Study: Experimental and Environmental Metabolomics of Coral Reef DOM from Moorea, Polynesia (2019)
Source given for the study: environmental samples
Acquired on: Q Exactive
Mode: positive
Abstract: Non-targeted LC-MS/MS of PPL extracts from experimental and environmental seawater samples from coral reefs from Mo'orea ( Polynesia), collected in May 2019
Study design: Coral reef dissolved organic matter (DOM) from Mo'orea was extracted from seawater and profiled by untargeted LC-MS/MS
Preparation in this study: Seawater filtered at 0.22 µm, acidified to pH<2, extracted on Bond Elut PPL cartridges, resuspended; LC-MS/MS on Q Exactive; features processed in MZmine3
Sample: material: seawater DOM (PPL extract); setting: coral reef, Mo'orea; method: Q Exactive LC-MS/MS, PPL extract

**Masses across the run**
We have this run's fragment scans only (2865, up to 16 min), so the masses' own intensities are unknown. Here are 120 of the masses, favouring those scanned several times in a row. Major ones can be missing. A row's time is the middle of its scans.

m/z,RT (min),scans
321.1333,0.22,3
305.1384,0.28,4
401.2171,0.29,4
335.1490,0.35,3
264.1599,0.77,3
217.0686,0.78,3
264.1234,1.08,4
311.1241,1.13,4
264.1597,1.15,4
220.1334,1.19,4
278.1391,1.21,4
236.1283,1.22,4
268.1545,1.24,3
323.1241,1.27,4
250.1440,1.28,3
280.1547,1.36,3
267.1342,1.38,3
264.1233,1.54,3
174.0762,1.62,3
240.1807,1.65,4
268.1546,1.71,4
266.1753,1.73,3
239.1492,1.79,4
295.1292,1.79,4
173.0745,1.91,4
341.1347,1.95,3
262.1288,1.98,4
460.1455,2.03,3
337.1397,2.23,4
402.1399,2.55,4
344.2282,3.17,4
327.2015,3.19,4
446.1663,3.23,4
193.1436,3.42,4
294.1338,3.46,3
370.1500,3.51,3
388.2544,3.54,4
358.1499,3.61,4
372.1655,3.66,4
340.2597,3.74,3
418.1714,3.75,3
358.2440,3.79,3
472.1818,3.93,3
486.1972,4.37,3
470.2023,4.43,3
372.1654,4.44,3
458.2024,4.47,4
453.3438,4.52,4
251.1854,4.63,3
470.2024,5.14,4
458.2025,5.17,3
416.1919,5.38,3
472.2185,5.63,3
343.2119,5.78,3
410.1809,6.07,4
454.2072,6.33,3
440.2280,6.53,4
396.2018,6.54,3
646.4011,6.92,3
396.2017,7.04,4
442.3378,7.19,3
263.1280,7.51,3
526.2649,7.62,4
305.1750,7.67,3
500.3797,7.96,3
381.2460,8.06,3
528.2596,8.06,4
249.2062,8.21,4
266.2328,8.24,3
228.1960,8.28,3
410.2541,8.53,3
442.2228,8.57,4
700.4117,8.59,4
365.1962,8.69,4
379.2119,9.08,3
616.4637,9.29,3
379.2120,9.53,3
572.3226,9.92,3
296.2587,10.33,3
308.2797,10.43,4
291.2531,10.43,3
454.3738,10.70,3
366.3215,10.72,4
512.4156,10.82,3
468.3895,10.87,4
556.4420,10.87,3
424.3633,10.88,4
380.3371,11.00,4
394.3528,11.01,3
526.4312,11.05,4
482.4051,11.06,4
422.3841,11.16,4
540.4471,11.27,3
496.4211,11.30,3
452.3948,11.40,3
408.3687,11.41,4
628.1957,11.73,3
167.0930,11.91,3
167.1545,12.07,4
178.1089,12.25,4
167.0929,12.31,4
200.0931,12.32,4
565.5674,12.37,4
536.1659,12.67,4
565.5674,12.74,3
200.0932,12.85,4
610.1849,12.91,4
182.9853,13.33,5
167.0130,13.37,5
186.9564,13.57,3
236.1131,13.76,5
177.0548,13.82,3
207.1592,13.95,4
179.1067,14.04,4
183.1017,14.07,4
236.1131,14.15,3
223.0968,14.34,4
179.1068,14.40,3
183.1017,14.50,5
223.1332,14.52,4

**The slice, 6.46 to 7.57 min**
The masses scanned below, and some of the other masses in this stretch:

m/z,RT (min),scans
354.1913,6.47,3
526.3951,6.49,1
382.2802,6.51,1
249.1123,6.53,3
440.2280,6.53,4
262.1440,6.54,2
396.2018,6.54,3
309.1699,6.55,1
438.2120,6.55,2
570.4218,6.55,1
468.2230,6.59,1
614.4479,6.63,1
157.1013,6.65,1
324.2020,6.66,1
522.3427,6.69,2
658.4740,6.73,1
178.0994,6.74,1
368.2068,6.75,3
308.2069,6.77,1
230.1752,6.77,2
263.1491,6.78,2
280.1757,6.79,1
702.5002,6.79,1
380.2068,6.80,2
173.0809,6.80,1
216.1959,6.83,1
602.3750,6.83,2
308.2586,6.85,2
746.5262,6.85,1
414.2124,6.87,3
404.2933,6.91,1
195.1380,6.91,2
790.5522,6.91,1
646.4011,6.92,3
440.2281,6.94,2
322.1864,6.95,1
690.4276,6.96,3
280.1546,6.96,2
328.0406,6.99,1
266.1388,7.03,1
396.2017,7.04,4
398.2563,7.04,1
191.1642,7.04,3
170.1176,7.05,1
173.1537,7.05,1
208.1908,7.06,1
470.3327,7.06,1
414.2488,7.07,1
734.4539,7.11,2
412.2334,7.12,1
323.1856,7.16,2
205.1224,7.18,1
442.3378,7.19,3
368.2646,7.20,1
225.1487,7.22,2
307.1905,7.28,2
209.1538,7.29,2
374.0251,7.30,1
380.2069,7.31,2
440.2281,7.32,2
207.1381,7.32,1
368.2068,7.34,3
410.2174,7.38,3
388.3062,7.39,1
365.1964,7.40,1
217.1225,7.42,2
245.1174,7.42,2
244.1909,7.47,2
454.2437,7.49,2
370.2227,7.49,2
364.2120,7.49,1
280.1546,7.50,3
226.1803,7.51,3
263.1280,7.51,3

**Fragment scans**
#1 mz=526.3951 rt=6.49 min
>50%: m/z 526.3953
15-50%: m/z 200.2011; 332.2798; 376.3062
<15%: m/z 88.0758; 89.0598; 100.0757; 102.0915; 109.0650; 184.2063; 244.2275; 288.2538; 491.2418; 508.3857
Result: Losses from the precursor: H2O to 508.3857. Likely formula C26H55NO9 ([M+H]+, ion C26H56NO9+). Confidence 0.72.

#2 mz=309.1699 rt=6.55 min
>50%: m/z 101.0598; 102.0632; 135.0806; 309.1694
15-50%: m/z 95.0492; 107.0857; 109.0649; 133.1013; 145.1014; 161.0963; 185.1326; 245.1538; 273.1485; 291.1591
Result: Losses from the precursor: H2O to 291.1591, 2 H2O to 273.1485, CH2O2 + H2O to 245.1538. Likely formula C17H24O5 ([M+H]+, ion C17H25O5+). Confidence 0.82.

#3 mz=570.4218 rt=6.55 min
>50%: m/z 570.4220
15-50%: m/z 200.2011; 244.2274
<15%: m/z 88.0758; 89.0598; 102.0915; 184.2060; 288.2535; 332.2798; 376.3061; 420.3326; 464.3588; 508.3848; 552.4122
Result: Losses from the precursor: H2O to 552.4122. Small ions: 102.0915 C5H12NO+, 89.0598 C4H9O2+, 88.0758 C4H10NO+. Formula candidates: C28H60NO10+ 0.87. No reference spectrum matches.

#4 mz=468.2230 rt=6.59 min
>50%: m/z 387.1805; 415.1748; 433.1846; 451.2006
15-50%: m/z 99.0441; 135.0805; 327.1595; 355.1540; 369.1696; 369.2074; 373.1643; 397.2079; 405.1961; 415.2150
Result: Likely formula C23H30O9 ([M+NH4]+, ion C23H34NO9+). Confidence 0.92.

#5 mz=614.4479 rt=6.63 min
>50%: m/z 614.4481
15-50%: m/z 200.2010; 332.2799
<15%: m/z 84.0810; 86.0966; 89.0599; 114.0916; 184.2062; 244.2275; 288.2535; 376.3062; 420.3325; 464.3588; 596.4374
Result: Losses from the precursor: H2O to 596.4374. Tentative composition C30H64NO11+. Confidence 0.68.

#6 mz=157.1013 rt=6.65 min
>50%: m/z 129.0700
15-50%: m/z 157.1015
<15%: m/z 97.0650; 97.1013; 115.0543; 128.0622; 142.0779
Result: Composition C12H13+; not identified further. Confidence 1.00.

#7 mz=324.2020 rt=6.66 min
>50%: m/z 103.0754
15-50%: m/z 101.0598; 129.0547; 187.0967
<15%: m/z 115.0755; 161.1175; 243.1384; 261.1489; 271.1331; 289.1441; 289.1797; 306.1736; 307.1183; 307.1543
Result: Tentative composition C14H30NO7+. The call may need more than this one scan. Confidence 0.68.

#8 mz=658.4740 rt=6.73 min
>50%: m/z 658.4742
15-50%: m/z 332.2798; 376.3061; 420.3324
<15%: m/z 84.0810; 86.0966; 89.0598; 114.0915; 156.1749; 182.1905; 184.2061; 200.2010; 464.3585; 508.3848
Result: Tentative composition C32H68NO12+. Confidence 0.68.
Candidates for C32H67NO12 [M+H]+, with the chance of each: 16% CCCCCCCCN(CCOCCOCCOCCOCCOCCO)CCOCCOCCOCCOCCOCCO (in silico); 84% none of these

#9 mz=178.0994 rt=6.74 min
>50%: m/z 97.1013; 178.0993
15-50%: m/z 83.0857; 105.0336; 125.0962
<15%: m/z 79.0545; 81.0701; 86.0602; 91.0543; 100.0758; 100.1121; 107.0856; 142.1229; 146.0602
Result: Losses from the precursor: HCl to 142.1229. [M+H]+ of C8H16ClNO; best candidate, uncertain: 8-chlorooctanamide, NC(=O)CCCCCCCCl. Confidence 0.63. Likely class: Fatty Acyls.
Candidates for C8H16ClNO [M+H]+, with the chance of each: 63% 8-chlorooctanamide, NC(=O)CCCCCCCCl; 37% none of these

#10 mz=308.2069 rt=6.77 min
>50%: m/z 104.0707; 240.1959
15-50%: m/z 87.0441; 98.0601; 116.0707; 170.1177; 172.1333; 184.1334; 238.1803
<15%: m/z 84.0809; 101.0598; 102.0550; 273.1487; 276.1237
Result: Tentative composition C14H30NO6+. A better scan would help confirm this. Confidence 0.80.

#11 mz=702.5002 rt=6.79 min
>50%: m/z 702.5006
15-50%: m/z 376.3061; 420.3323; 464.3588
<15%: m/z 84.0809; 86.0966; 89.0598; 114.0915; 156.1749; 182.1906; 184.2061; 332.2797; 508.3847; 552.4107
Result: Small ions: 156.1749 C10H22N+, 114.0915 C6H12NO+, 89.0598 C4H9O2+, 86.0966 C5H12N+, 84.0809 C5H10N+. Formula candidates: C34H72NO13+ 0.33; C38H74NO6P2+ 0.12. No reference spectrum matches.

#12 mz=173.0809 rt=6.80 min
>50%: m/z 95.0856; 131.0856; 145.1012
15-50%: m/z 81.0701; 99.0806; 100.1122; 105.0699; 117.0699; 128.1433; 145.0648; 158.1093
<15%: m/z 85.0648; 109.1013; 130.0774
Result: Losses from the precursor: C2H2O3 to 99.0806. Tentative composition C8H13O4+.

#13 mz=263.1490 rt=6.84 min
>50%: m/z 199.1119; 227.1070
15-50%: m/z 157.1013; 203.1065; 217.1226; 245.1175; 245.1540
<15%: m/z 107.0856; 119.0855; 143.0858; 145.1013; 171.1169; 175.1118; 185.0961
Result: Composition C12H23O6+; not identified further. A better scan would help confirm this. Much of the strong signal is not assigned to this ion.

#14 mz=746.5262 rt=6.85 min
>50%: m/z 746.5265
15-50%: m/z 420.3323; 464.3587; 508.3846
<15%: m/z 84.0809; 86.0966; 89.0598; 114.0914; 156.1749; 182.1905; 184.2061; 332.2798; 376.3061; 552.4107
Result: Tentative composition C36H76NO14+. The call may need more than this one scan. Confidence 0.57.

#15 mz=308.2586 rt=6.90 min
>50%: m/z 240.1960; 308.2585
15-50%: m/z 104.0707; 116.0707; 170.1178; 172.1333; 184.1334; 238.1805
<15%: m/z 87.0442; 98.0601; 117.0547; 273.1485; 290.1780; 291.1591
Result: Losses from the precursor: C5H8 to 240.1960. Tentative composition C19H34NO2+. Confidence 0.80.

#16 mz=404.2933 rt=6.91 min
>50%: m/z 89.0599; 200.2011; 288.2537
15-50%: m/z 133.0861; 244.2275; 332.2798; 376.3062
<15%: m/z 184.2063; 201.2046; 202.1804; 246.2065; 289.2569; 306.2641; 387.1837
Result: Small ions: 133.0861 C6H13O3+, 89.0599 C4H9O2+. No confident formula. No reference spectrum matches.

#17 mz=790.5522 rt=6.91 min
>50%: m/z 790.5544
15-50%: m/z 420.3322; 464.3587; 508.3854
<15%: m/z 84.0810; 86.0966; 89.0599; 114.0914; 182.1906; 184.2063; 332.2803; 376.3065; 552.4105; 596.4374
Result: Tentative composition C38H80NO15+. The call may need more than this one scan. Confidence 0.74.

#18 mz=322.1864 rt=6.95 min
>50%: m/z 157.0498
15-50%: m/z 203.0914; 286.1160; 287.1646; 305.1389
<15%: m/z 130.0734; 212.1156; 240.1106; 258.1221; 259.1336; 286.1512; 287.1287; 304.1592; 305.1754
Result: Likely formula C14H24O7 ([M+NH4]+, ion C14H28NO7+). A better scan would help confirm this. Confidence 0.88.

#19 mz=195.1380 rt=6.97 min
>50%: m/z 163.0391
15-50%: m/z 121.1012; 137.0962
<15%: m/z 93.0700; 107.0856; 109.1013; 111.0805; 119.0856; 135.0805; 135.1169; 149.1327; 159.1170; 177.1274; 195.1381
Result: Losses from the precursor: H2O to 177.1274. Composition C12H19O2+; not identified further. Much of the strong signal is not assigned to this ion.

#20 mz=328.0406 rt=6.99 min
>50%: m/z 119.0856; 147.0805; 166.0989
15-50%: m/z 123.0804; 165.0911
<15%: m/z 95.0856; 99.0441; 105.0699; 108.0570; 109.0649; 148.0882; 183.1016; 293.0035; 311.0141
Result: Losses from the precursor: H2O + NH3 to 293.0035. Small ions: 123.0804 C8H11O+, 119.0856 C9H11+, 105.0699 C8H9+. Formula candidates: C14H15ClNO4S+ 0.44. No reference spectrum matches.

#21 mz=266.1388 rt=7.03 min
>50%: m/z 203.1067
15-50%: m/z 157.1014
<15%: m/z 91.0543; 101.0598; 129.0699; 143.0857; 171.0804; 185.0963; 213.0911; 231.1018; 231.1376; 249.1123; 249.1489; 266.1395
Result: Losses from the precursor: H2O + NH3 to 231.1018. Likely formula C14H16O4 ([M+NH4]+, ion C14H20NO4+). Confidence 0.89.

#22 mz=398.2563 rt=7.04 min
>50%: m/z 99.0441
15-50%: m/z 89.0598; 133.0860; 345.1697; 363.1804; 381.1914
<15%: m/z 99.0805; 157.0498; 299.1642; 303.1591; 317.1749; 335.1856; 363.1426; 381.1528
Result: Small ions: 157.0498 C7H9O4+, 133.0860 C6H13O3+, 99.0805 C6H11O+, 99.0441 C5H7O2+, 89.0598 C4H9O2+. No confident formula. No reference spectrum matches.

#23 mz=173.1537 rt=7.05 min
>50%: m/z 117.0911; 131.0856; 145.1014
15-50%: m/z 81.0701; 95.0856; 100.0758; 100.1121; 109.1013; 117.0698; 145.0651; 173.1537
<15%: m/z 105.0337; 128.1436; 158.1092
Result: Losses from the precursor: C4H8 to 117.0911. Likely formula C10H20O2 ([M+H]+, ion C10H21O2+).

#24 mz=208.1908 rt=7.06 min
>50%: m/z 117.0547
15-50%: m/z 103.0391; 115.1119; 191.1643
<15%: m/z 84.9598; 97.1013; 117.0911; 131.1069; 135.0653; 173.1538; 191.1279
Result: Losses from the precursor: NH3 to 191.1643. Likely formula C10H22O3 ([M+NH4]+, ion C10H26NO3+). Much of the strong signal is not assigned to this ion.

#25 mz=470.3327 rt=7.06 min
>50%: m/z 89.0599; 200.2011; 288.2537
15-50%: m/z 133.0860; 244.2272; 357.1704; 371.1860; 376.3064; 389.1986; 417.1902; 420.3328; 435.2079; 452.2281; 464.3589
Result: Tentative composition C22H48NO9+. Confidence 0.53.

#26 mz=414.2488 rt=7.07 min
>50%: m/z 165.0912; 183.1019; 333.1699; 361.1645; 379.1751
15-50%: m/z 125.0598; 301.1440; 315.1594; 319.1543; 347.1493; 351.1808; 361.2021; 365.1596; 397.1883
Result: Likely formula C21H32O7 ([M+NH4]+, ion C21H36NO7+). Confidence 0.95.

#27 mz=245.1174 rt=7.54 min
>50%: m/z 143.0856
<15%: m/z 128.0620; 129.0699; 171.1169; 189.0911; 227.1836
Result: Composition C15H17O3+; not identified further. Confidence 1.00.

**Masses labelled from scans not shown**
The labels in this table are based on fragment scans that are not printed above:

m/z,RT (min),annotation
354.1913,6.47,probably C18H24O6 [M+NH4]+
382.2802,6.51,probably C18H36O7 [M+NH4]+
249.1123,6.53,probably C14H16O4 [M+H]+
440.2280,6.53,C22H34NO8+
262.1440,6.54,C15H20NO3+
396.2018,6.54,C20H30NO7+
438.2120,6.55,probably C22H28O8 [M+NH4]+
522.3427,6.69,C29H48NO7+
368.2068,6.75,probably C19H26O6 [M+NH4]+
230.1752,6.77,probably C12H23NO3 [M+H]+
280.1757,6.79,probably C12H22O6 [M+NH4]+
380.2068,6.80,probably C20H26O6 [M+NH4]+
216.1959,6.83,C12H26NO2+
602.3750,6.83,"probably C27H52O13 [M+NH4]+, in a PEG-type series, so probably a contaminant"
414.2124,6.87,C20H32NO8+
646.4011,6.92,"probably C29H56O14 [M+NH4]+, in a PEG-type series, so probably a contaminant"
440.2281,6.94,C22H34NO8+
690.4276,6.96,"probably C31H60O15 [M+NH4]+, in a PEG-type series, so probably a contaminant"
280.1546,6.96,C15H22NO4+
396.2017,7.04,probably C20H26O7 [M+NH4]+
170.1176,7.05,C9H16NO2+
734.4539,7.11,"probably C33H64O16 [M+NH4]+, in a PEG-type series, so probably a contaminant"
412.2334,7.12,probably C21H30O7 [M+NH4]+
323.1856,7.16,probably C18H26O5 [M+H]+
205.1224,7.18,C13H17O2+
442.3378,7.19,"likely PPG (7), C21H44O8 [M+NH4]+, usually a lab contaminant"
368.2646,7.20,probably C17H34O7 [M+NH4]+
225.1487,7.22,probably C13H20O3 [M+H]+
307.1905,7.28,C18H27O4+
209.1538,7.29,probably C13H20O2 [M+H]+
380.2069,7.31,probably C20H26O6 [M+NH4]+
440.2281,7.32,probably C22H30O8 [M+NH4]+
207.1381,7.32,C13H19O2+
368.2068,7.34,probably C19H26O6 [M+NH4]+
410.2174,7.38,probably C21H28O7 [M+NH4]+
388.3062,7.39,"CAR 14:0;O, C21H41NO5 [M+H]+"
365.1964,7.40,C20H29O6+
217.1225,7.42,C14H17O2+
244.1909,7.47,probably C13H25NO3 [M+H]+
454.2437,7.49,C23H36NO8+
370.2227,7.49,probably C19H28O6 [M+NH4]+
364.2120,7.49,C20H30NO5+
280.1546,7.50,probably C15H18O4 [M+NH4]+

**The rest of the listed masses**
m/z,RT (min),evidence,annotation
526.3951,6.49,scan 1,"probably C26H55NO9 [M+H]+, in a PEG-type series, so probably a contaminant"
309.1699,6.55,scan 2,probably C17H24O5 [M+H]+
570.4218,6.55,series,"likely an ethoxylated polymer, one of a series with steps of C2H4O"
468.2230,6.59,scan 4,probably C23H30O9 [M+NH4]+
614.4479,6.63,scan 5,"tentatively C30H64NO11+, in a PEG-type series, so probably a contaminant"
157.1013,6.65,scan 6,C12H13+
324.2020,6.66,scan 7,tentatively C14H30NO7+
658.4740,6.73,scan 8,"tentatively C32H68NO12+, in a PEG-type series, so probably a contaminant"
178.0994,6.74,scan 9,"tentatively 8-chlorooctanamide, C8H16ClNO [M+H]+"
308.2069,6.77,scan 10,tentatively C14H30NO6+
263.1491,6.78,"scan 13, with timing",probably [M+H]+ of the molecule that gives 280.1757 (C12H22O6)
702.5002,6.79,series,"likely an ethoxylated polymer, one of a series with steps of C2H4O"
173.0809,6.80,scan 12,tentatively C8H13O4+
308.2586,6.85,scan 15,tentatively C19H34NO2+
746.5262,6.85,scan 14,"tentatively C36H76NO14+, in a PEG-type series, so probably a contaminant"
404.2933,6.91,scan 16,unassigned
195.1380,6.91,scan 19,probably C12H19O2+ (the spectrum may be mixed)
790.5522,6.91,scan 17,"tentatively C38H80NO15+, in a PEG-type series, so probably a contaminant"
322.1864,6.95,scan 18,probably C14H24O7 [M+NH4]+
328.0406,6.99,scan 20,unassigned
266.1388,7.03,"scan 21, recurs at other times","probably C14H16O4 [M+NH4]+ (perhaps background, or a peak's tail)"
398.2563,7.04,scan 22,unassigned
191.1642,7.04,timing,probably [M+H]+ of the molecule that gives 208.1908 (C10H22O3)
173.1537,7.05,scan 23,probably C10H20O2 [M+H]+
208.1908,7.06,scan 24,probably C10H22O3 [M+NH4]+ (the spectrum may be mixed)
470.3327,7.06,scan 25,tentatively C22H48NO9+
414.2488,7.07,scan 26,probably C21H32O7 [M+NH4]+
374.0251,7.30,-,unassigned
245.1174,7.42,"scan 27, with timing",probably [M+H-H2O]+ of the molecule that gives 280.1546 (C15H18O4)
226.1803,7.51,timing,probably [M+H-H2O]+ of the molecule that gives 244.1909 (C13H25NO3)
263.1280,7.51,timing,probably [M+H]+ of the molecule that gives 280.1546 (C15H18O4)

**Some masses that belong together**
- At 6.79 min, 2 masses probably come from one molecule, C12H22O6: 280.1757 [M+NH4]+ and 263.1491 [M+H]+.
- At 7.06 min, 2 masses probably come from one molecule, C10H22O3: 208.1908 [M+NH4]+ and 191.1642 [M+H]+.
- At 7.47 min, 2 masses probably come from one molecule, C13H25NO3: 244.1909 [M+H]+ and 226.1803 [M+H-H2O]+.
- At 7.50 min, 3 masses probably come from one molecule, C15H18O4: 280.1546 [M+NH4]+, 263.1280 [M+H]+ and 245.1174 [M+H-H2O]+.